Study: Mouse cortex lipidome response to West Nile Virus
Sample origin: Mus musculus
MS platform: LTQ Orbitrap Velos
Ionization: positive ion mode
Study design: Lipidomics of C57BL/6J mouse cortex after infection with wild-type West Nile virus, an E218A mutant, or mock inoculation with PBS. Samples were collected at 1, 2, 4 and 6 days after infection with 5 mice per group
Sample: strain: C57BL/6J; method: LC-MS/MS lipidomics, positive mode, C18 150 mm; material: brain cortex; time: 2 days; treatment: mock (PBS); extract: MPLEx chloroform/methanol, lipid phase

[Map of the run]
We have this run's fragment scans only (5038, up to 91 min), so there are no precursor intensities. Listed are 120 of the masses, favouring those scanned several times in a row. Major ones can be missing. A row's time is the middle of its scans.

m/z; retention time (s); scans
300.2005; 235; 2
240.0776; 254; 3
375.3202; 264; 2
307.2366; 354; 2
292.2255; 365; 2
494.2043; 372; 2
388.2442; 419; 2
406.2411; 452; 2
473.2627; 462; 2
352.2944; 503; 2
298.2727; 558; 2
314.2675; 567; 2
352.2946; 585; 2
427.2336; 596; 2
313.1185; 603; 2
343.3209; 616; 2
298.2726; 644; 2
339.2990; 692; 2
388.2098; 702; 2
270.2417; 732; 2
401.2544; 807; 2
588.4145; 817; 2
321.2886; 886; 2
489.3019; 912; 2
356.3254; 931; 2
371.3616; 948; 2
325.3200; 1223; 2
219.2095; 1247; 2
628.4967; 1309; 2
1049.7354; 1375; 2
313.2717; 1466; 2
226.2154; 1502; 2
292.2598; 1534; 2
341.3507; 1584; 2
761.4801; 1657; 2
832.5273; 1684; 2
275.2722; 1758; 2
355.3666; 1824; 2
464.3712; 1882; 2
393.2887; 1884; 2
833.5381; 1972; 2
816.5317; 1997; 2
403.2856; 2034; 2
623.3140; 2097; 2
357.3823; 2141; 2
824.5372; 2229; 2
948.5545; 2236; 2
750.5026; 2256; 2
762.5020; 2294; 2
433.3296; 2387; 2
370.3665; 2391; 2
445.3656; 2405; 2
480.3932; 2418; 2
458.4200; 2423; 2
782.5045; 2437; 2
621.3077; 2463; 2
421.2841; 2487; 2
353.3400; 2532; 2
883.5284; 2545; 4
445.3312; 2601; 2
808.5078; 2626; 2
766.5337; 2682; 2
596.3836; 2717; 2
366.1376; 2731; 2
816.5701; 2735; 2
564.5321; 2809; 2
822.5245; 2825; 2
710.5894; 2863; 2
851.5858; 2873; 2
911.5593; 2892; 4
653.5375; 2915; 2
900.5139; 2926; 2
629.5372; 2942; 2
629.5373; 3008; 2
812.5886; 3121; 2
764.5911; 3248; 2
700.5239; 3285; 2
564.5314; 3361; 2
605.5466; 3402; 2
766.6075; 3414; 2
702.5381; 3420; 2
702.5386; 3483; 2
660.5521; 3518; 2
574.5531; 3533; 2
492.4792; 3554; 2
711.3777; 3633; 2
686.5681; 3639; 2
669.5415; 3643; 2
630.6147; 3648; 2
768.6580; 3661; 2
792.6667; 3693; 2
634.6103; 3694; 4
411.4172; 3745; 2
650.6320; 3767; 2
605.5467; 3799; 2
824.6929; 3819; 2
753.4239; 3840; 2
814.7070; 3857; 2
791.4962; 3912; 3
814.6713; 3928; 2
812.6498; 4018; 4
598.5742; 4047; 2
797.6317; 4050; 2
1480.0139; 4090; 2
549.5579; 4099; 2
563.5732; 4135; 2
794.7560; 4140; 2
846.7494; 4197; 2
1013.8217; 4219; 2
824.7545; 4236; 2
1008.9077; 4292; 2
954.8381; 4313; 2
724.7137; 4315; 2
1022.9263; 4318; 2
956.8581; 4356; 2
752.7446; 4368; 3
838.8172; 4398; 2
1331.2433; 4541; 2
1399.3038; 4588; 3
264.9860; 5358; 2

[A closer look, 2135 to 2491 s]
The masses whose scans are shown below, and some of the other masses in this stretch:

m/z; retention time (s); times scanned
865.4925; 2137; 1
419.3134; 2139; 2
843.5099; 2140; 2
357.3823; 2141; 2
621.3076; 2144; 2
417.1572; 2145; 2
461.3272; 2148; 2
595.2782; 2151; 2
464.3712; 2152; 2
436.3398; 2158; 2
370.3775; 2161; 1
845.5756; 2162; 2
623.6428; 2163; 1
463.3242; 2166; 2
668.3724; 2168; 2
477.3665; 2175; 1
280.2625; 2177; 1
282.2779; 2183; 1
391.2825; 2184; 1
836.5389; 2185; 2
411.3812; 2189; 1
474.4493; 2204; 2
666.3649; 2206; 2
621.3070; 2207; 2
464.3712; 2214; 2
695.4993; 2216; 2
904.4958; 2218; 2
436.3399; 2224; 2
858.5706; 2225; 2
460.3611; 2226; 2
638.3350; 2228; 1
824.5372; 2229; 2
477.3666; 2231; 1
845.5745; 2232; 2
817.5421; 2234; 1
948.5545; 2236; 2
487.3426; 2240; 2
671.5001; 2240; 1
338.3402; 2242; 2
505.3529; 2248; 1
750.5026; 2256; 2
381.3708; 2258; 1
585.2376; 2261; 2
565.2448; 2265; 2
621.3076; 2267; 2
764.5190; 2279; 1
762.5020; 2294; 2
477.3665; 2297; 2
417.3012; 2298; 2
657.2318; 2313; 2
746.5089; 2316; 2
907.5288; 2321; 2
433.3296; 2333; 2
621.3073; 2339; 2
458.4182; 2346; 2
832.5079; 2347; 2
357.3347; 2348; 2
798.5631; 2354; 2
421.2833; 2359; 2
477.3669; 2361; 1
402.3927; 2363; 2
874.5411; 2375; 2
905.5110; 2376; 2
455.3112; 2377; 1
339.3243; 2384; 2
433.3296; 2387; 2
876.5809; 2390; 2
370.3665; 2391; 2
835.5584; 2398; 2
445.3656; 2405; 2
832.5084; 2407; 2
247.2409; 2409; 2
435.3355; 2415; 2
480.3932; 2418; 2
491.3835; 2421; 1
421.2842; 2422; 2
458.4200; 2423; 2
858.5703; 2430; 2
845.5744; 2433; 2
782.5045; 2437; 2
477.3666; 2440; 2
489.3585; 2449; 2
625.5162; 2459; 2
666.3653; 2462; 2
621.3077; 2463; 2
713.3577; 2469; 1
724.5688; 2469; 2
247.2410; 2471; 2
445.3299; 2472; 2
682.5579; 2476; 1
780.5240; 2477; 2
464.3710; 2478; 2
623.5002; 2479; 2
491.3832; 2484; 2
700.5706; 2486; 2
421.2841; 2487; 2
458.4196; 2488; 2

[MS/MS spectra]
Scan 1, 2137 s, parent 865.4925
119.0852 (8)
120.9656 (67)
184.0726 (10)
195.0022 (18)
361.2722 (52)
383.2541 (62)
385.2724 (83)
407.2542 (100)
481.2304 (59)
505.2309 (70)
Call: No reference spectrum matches. No confident formula. Low-mass fragments fit 119.0852 C9H11+.

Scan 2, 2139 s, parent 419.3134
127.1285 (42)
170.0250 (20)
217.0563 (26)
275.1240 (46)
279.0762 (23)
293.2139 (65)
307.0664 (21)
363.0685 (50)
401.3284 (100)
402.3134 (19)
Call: Best ion formula, uncertain: C26H43O4+. Some main peaks are unassigned, so the spectrum may be mixed.

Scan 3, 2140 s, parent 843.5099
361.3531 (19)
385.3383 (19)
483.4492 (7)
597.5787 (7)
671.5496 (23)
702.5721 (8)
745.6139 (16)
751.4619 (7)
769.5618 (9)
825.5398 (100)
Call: Best ion formula, uncertain: C48H76O10P+. Another ion of the same compound would help confirm this. Some main peaks are unassigned, so the spectrum may be mixed.

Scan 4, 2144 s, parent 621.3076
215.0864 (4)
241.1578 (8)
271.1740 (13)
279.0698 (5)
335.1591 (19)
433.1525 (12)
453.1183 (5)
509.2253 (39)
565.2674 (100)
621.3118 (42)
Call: Composition C33H51O7P2+; not identified further. A better scan would help confirm this.

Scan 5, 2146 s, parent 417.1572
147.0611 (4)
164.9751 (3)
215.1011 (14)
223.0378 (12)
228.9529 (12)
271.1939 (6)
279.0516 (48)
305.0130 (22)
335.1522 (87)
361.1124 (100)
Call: Best ion formula, uncertain: C19H31O6P2+. A better scan would help confirm this.

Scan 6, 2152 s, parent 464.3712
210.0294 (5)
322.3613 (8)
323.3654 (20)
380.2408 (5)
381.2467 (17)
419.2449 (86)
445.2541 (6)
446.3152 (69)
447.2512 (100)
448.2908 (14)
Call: Best ion formula, uncertain: C28H50NO4+. Some main peaks are unassigned, so the spectrum may be mixed.

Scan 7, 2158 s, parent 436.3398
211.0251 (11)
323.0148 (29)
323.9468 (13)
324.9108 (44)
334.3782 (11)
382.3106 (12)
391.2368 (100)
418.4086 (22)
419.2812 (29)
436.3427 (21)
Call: Best ion formula, uncertain: C26H46NO4+. Some main peaks are unassigned, so the spectrum may be mixed.

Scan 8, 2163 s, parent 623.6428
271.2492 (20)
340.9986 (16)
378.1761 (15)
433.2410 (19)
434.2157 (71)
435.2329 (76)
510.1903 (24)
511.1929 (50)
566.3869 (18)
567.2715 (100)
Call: Best ion formula, uncertain: C40H83N2O2+. A better scan would help confirm this.

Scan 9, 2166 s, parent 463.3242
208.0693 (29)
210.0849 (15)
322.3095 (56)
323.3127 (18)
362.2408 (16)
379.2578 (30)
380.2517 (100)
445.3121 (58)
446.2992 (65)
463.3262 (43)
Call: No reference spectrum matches. Tentative formulas, best first: C23H44N4NaO4+, score 0.29. Precursor loses NH3 to 446.2992.

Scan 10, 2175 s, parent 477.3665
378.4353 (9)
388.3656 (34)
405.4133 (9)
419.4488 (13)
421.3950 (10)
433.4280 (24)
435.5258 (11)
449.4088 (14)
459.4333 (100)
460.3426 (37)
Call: Best ion formula, uncertain: C28H49N2O4+.

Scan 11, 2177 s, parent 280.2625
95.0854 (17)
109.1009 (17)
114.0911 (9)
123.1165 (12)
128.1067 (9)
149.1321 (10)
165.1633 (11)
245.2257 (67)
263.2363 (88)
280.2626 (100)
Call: Probably FA 18:2 amide, C18H33NO, as [M+H]+. Estimated probability 0.71.
Assigned peaks:
- 95.0854 = C7H11+
- 109.1009 = C8H13+
- 114.0911 = C6H12NO+
- 123.1165 = C9H15+
- 128.1067 = C7H14NO+
- 149.1321 = C11H17+
- 165.1633 = C12H21+
- 245.2257 = C18H29+ (loss of H2O + NH3)
- 263.2363 = C18H31O+ (loss of NH3)
- 280.2626 = C18H34NO+ (precursor)

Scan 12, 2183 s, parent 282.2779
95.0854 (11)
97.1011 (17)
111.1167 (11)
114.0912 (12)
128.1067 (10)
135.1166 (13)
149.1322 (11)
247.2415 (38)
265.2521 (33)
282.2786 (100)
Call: Tentatively the lipid FA 18:1 amide (C18H35NO, [M+H]+). Estimated probability 0.53.
Assigned peaks:
- 95.0854 = C7H11+
- 97.1011 = C7H13+
- 111.1167 = C8H15+
- 114.0912 = C6H12NO+
- 128.1067 = C7H14NO+
- 135.1166 = C10H15+
- 149.1322 = C11H17+
- 247.2415 = C18H31+ (loss of H2O + NH3)
- 265.2521 = C18H33O+ (loss of NH3)
- 282.2786 = C18H36NO+ (precursor)

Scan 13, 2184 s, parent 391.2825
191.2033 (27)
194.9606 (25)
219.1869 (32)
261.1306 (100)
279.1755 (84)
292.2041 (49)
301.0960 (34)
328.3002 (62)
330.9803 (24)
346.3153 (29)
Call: Best ion formula, uncertain: C24H39O4+. A better scan would help confirm this.

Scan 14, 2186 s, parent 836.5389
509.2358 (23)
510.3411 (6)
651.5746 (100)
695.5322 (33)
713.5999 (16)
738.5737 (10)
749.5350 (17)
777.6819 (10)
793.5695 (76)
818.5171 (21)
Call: Composition C46H79NO10P+; not identified further. A better scan would help confirm this.

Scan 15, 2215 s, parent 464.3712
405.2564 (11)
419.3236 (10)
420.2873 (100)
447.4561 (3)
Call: Composition C28H50NO4+; not identified further. A better scan would help confirm this. Some main peaks are unassigned, so the spectrum may be mixed.

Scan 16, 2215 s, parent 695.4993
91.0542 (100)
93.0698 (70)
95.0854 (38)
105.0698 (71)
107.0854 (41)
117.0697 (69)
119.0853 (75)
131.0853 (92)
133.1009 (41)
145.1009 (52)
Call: Best ion formula, uncertain: C47H67O4+.
Assigned peaks:
- 91.0542 = C7H7+
- 93.0698 = C7H9+
- 95.0854 = C7H11+
- 105.0698 = C8H9+
- 107.0854 = C8H11+
- 117.0697 = C9H9+
- 119.0853 = C9H11+
- 131.0853 = C10H11+
- 133.1009 = C10H13+
- 145.1009 = C11H13+

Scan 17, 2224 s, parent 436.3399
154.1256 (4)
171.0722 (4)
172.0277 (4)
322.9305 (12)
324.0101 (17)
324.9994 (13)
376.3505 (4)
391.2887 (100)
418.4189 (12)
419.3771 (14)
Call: Best ion formula, uncertain: C26H46NO4+. A better scan would help confirm this. Some main peaks are unassigned, so the spectrum may be mixed.

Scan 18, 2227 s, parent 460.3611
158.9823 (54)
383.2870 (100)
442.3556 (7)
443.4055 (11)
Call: Composition C25H50NO6+; not identified further. A better scan would help confirm this. Some main peaks are unassigned, so the spectrum may be mixed.

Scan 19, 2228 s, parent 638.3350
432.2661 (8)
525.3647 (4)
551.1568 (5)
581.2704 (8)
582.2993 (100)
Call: Best ion formula, uncertain: C33H54NO7P2+. Another ion of the same compound would help confirm this.

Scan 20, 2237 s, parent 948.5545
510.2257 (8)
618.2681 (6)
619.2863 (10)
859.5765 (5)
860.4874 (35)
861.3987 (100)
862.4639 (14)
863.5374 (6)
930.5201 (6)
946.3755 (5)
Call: Best ion formula, uncertain: C51H83NO13P+. Another ion of the same compound would help confirm this.

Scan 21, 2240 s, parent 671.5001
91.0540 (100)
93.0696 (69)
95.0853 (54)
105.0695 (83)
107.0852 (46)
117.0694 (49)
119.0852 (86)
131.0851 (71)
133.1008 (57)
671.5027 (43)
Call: Best ion formula, uncertain: C45H67O4+.
Assigned peaks:
- 91.0540 = C7H7+
- 93.0696 = C7H9+
- 95.0853 = C7H11+
- 105.0695 = C8H9+
- 107.0852 = C8H11+
- 117.0694 = C9H9+
- 119.0852 = C9H11+
- 131.0851 = C10H11+
- 133.1008 = C10H13+
- 671.5027 = C45H67O4+ (precursor)

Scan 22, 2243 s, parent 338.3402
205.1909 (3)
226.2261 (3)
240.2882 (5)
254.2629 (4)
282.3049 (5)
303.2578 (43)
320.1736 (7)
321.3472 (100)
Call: Composition C22H44NO+; not identified further. A better scan would help confirm this. Some main peaks are unassigned, so the spectrum may be mixed.

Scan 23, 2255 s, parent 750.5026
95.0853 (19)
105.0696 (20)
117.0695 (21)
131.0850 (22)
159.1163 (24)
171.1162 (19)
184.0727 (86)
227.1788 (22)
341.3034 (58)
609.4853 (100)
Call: Composition C42H73NO8P+; not identified further. Estimated probability 1.00. Likely class: Glycerophospholipids.
Assigned peaks:
- 95.0853 = C7H11+
- 105.0696 = C8H9+
- 117.0695 = C9H9+
- 131.0850 = C10H11+
- 159.1163 = C12H15+
- 171.1162 = C13H15+
- 184.0727 = C5H15NO4P+
- 227.1788 = C17H23+
- 341.3034 = C21H41O3+
- 609.4853 = C40H65O4+

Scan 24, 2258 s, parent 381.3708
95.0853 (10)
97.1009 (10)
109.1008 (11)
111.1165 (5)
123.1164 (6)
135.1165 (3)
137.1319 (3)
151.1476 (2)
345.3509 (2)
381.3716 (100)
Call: Likely formula C25H48O2 ([M+H]+, ion C25H49O2+). Estimated probability 0.83.
Assigned peaks:
- 95.0853 = C7H11+
- 97.1009 = C7H13+
- 109.1008 = C8H13+
- 111.1165 = C8H15+
- 123.1164 = C9H15+
- 135.1165 = C10H15+
- 137.1319 = C10H17+
- 151.1476 = C11H19+
- 345.3509 = C25H45+ (loss of 2 H2O)
- 381.3716 = C25H49O2+ (precursor)

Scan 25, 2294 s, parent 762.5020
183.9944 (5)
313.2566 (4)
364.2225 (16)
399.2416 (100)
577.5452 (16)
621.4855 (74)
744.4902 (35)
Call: PE 38:7, C43H72NO8P, [M+H]+; phosphatidylethanolamine by its class-specific fragments. Only the total of carbons and double bonds is known.
Assigned peaks:
- 364.2225 = C17H35NO5P+
- 621.4855 = C41H65O4+

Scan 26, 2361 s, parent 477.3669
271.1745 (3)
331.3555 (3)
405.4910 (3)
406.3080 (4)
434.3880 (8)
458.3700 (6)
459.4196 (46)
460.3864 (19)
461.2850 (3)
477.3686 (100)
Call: Best ion formula, uncertain: C28H49N2O4+. Another ion of the same compound would help confirm this.

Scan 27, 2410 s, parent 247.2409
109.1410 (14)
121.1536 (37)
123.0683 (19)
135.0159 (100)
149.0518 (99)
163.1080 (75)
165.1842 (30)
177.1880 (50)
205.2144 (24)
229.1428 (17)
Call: Composition C18H31+; not identified further. A better scan would help confirm this. Some main peaks are unassigned, so the spectrum may be mixed.

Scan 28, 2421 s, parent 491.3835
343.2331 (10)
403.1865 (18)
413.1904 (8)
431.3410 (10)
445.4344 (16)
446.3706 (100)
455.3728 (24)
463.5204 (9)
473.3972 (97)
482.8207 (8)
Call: Best ion formula, uncertain: C29H51N2O4+. A better scan would help confirm this. Some main peaks are unassigned, so the spectrum may be mixed.

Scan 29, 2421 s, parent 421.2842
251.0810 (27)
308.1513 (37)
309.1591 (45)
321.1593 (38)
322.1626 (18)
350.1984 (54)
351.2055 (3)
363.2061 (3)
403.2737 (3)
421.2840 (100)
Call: Likely formula C27H36N2O2 ([M+H]+, ion C27H37N2O2+). Estimated probability 0.97. Likely class: Anthracenes.
Assigned peaks:
- 251.0810 = C15H11N2O2+
- 308.1513 = C19H20N2O2+•
- 309.1591 = C19H21N2O2+
- 321.1593 = C20H21N2O2+
- 350.1984 = C22H26N2O2+•
- 351.2055 = C22H27N2O2+ (loss of C5H10)
- 363.2061 = C23H27N2O2+ (loss of C4H10)
- 403.2737 = C27H35N2O+ (loss of H2O)
- 421.2840 = C27H37N2O2+ (precursor)
Structure candidates for C27H36N2O2 [M+H]+, most likely first:
- 1-(2-ethylhexylamino)-4-(pentylamino)anthracene-9,10-dione, CCCCCNc1ccc(NCC(CC)CCCC)c2c1C(=O)c1ccccc1C2=O (0.10)
- CCCCCCCCNc1ccc(NCCCCC)c2c1C(=O)c1ccccc1C2=O (in silico) (0.09)
- CCCCC(CC)CNc1ccc(NCCC(C)C)c2c1C(=O)c1ccccc1C2=O (0.09)
- other (0.72)

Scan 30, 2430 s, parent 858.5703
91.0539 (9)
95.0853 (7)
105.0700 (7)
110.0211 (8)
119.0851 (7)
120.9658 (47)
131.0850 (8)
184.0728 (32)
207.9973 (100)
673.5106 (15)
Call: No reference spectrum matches. No confident formula. Low-mass fragments fit 131.0850 C10H11+, 119.0851 C9H11+, 105.0700 C8H9+, 95.0853 C7H11+, 91.0539 C7H7+.

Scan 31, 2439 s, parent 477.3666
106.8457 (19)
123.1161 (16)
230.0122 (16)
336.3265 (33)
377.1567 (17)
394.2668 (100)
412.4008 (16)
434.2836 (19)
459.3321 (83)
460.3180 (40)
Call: Best ion formula, uncertain: C28H49N2O4+. Another ion of the same compound would help confirm this.

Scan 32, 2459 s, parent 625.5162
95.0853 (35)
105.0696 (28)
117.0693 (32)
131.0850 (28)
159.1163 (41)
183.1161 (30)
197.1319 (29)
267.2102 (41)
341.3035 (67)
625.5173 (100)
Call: Likely formula C41H70O5 ([M+H-H2O]+, ion C41H69O4+). Estimated probability 0.84. Likely class: Glycerolipids.
Assigned peaks:
- 95.0853 = C7H11+
- 105.0696 = C8H9+
- 117.0693 = C9H9+
- 131.0850 = C10H11+
- 159.1163 = C12H15+
- 183.1161 = C14H15+
- 197.1319 = C15H17+
- 267.2102 = C20H27+
- 341.3035 = C21H41O3+
- 625.5173 = C41H69O4+ (precursor)

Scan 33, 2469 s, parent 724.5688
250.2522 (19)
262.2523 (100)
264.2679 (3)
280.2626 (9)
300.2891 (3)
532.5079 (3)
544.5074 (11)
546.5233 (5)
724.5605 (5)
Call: Tentatively the lipid HexCer 36:3;O2 (C42H77NO8, [M+H]+). Estimated probability 0.64.
Assigned peaks:
- 250.2522 = C17H32N+
- 262.2523 = C18H32N+
- 280.2626 = C18H34NO+
- 544.5074 = C36H66NO2+
- 546.5233 = C36H68NO2+

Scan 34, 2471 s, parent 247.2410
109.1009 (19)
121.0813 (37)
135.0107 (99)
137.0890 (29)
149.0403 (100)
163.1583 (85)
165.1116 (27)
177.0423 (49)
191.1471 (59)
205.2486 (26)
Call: Composition C18H31+; not identified further. A better scan would help confirm this. Some main peaks are unassigned, so the spectrum may be mixed.

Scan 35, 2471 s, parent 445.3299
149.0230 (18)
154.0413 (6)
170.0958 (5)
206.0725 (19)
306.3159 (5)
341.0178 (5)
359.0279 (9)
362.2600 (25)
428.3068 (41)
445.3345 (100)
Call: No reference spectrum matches. No confident formula. Low-mass fragments fit 170.0958 C12H12N+.

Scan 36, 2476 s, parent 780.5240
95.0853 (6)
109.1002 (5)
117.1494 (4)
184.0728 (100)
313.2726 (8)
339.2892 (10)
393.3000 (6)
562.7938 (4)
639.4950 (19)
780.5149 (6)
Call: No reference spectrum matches. No confident formula. Low-mass fragments fit 109.1002 C8H13+, 95.0853 C7H11+.

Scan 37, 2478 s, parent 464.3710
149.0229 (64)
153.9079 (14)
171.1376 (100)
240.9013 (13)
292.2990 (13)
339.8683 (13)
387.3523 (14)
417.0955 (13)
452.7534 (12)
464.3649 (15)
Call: Best ion formula, uncertain: C28H50NO4+. Estimated probability 0.89. Likely class: Benzene and substituted derivatives.
Assigned peaks:
- 149.0229 = C8H5O3+
- 171.1376 = C10H19O2+
- 292.2990 = C20H38N+

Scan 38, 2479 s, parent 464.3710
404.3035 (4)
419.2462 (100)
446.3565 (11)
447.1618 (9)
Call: Best ion formula, uncertain: C28H50NO4+. A better scan would help confirm this. Some main peaks are unassigned, so the spectrum may be mixed.

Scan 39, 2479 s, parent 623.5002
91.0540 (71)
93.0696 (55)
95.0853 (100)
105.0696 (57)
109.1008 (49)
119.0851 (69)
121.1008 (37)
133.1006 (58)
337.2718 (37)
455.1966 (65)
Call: Likely formula C41H68O5 ([M+H-H2O]+, ion C41H67O4+). Estimated probability 0.89. Likely class: Glycerolipids.
Assigned peaks:
- 91.0540 = C7H7+
- 93.0696 = C7H9+
- 95.0853 = C7H11+
- 105.0696 = C8H9+
- 109.1008 = C8H13+
- 119.0851 = C9H11+
- 121.1008 = C9H13+
- 133.1006 = C10H13+
- 337.2718 = C21H37O3+

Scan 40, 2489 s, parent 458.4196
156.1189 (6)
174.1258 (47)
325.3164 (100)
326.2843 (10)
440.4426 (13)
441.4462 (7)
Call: Composition C27H56NO4+; not identified further. A better scan would help confirm this.

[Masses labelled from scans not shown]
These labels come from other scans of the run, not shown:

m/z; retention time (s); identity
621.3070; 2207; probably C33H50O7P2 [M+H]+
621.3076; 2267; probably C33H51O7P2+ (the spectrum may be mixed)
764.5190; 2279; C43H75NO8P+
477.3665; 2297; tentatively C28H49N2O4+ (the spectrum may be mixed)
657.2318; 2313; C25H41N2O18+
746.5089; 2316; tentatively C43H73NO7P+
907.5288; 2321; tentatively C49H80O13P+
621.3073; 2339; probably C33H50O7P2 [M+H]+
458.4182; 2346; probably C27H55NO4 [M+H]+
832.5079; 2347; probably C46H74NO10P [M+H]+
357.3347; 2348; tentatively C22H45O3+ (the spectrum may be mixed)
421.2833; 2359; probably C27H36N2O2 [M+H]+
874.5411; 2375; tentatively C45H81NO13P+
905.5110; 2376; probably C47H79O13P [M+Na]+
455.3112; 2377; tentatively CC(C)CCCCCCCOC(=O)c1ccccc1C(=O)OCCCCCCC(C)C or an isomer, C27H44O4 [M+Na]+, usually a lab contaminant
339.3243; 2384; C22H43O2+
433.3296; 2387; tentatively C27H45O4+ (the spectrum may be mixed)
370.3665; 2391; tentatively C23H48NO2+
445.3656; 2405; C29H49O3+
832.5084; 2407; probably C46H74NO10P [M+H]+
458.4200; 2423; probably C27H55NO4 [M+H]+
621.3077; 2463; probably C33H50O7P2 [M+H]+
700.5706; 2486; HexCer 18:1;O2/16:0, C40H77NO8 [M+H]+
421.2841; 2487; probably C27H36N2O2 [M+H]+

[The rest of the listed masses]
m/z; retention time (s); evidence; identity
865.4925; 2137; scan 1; unlabelled
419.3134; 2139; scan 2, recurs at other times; tentatively C26H43O4+ (the spectrum may be mixed) (perhaps background, or a peak's tail)
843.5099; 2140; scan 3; tentatively C48H76O10P+ (the spectrum may be mixed)
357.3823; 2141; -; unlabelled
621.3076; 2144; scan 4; probably C33H51O7P2+
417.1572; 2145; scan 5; tentatively C19H31O6P2+
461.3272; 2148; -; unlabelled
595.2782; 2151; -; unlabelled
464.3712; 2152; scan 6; tentatively C28H50NO4+ (the spectrum may be mixed)
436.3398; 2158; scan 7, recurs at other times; tentatively C26H46NO4+ (the spectrum may be mixed) (perhaps background, or a peak's tail)
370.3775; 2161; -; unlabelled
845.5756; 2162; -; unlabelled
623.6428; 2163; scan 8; tentatively C40H83N2O2+
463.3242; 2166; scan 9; unlabelled
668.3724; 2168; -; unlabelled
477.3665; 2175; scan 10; tentatively C28H49N2O4+
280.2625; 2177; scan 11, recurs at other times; likely FA 18:2 amide, C18H33NO [M+H]+ (perhaps background, or a peak's tail)
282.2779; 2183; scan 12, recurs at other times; tentatively FA 18:1 amide, C18H35NO [M+H]+, usually a lab contaminant (perhaps background, or a peak's tail)
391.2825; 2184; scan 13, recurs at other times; tentatively C24H39O4+ (perhaps background, or a peak's tail)
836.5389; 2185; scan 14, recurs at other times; probably C46H79NO10P+ (perhaps background, or a peak's tail)
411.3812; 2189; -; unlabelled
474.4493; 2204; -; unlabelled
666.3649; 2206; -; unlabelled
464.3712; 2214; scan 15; probably C28H50NO4+ (the spectrum may be mixed)
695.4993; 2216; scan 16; tentatively C47H67O4+
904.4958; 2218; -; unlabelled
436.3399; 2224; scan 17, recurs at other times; tentatively C26H46NO4+ (the spectrum may be mixed) (perhaps background, or a peak's tail)
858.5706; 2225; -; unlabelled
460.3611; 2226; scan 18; probably C25H50NO6+ (the spectrum may be mixed)
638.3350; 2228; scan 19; tentatively C33H54NO7P2+
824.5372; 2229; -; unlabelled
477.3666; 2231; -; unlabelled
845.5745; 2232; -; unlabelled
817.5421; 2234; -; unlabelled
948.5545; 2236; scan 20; tentatively C51H83NO13P+
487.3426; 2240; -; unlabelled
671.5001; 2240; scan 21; tentatively C45H67O4+
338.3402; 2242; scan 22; probably C22H44NO+ (the spectrum may be mixed)
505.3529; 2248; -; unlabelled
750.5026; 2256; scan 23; C42H73NO8P+
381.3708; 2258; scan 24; probably C25H48O2 [M+H]+
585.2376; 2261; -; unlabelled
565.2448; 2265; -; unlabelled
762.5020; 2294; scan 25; PE 38:7, C43H72NO8P [M+H]+
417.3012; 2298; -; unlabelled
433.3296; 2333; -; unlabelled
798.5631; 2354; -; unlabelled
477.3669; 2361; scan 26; tentatively C28H49N2O4+
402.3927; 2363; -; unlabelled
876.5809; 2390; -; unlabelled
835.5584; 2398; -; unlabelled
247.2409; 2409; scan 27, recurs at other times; probably C18H31+ (the spectrum may be mixed) (perhaps background, or a peak's tail)
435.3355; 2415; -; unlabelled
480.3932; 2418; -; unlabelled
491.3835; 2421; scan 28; tentatively C29H51N2O4+ (the spectrum may be mixed)
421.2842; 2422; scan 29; probably C27H36N2O2 [M+H]+
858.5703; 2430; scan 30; unlabelled
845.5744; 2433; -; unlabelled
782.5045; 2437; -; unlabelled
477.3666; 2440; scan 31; tentatively C28H49N2O4+
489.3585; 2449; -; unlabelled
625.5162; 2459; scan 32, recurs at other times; probably C41H70O5 [M+H-H2O]+ (perhaps background, or a peak's tail)
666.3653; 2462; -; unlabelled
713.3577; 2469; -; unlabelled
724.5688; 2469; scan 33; tentatively HexCer 36:3;O2, C42H77NO8 [M+H]+
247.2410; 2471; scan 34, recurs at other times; probably C18H31+ (the spectrum may be mixed) (perhaps background, or a peak's tail)
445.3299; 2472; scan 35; unlabelled
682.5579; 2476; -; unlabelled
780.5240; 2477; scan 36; unlabelled
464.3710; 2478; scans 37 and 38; tentatively C28H50NO4+
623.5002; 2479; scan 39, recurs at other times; probably C41H68O5 [M+H-H2O]+ (perhaps background, or a peak's tail)
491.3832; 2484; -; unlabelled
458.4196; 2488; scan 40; probably C27H56NO4+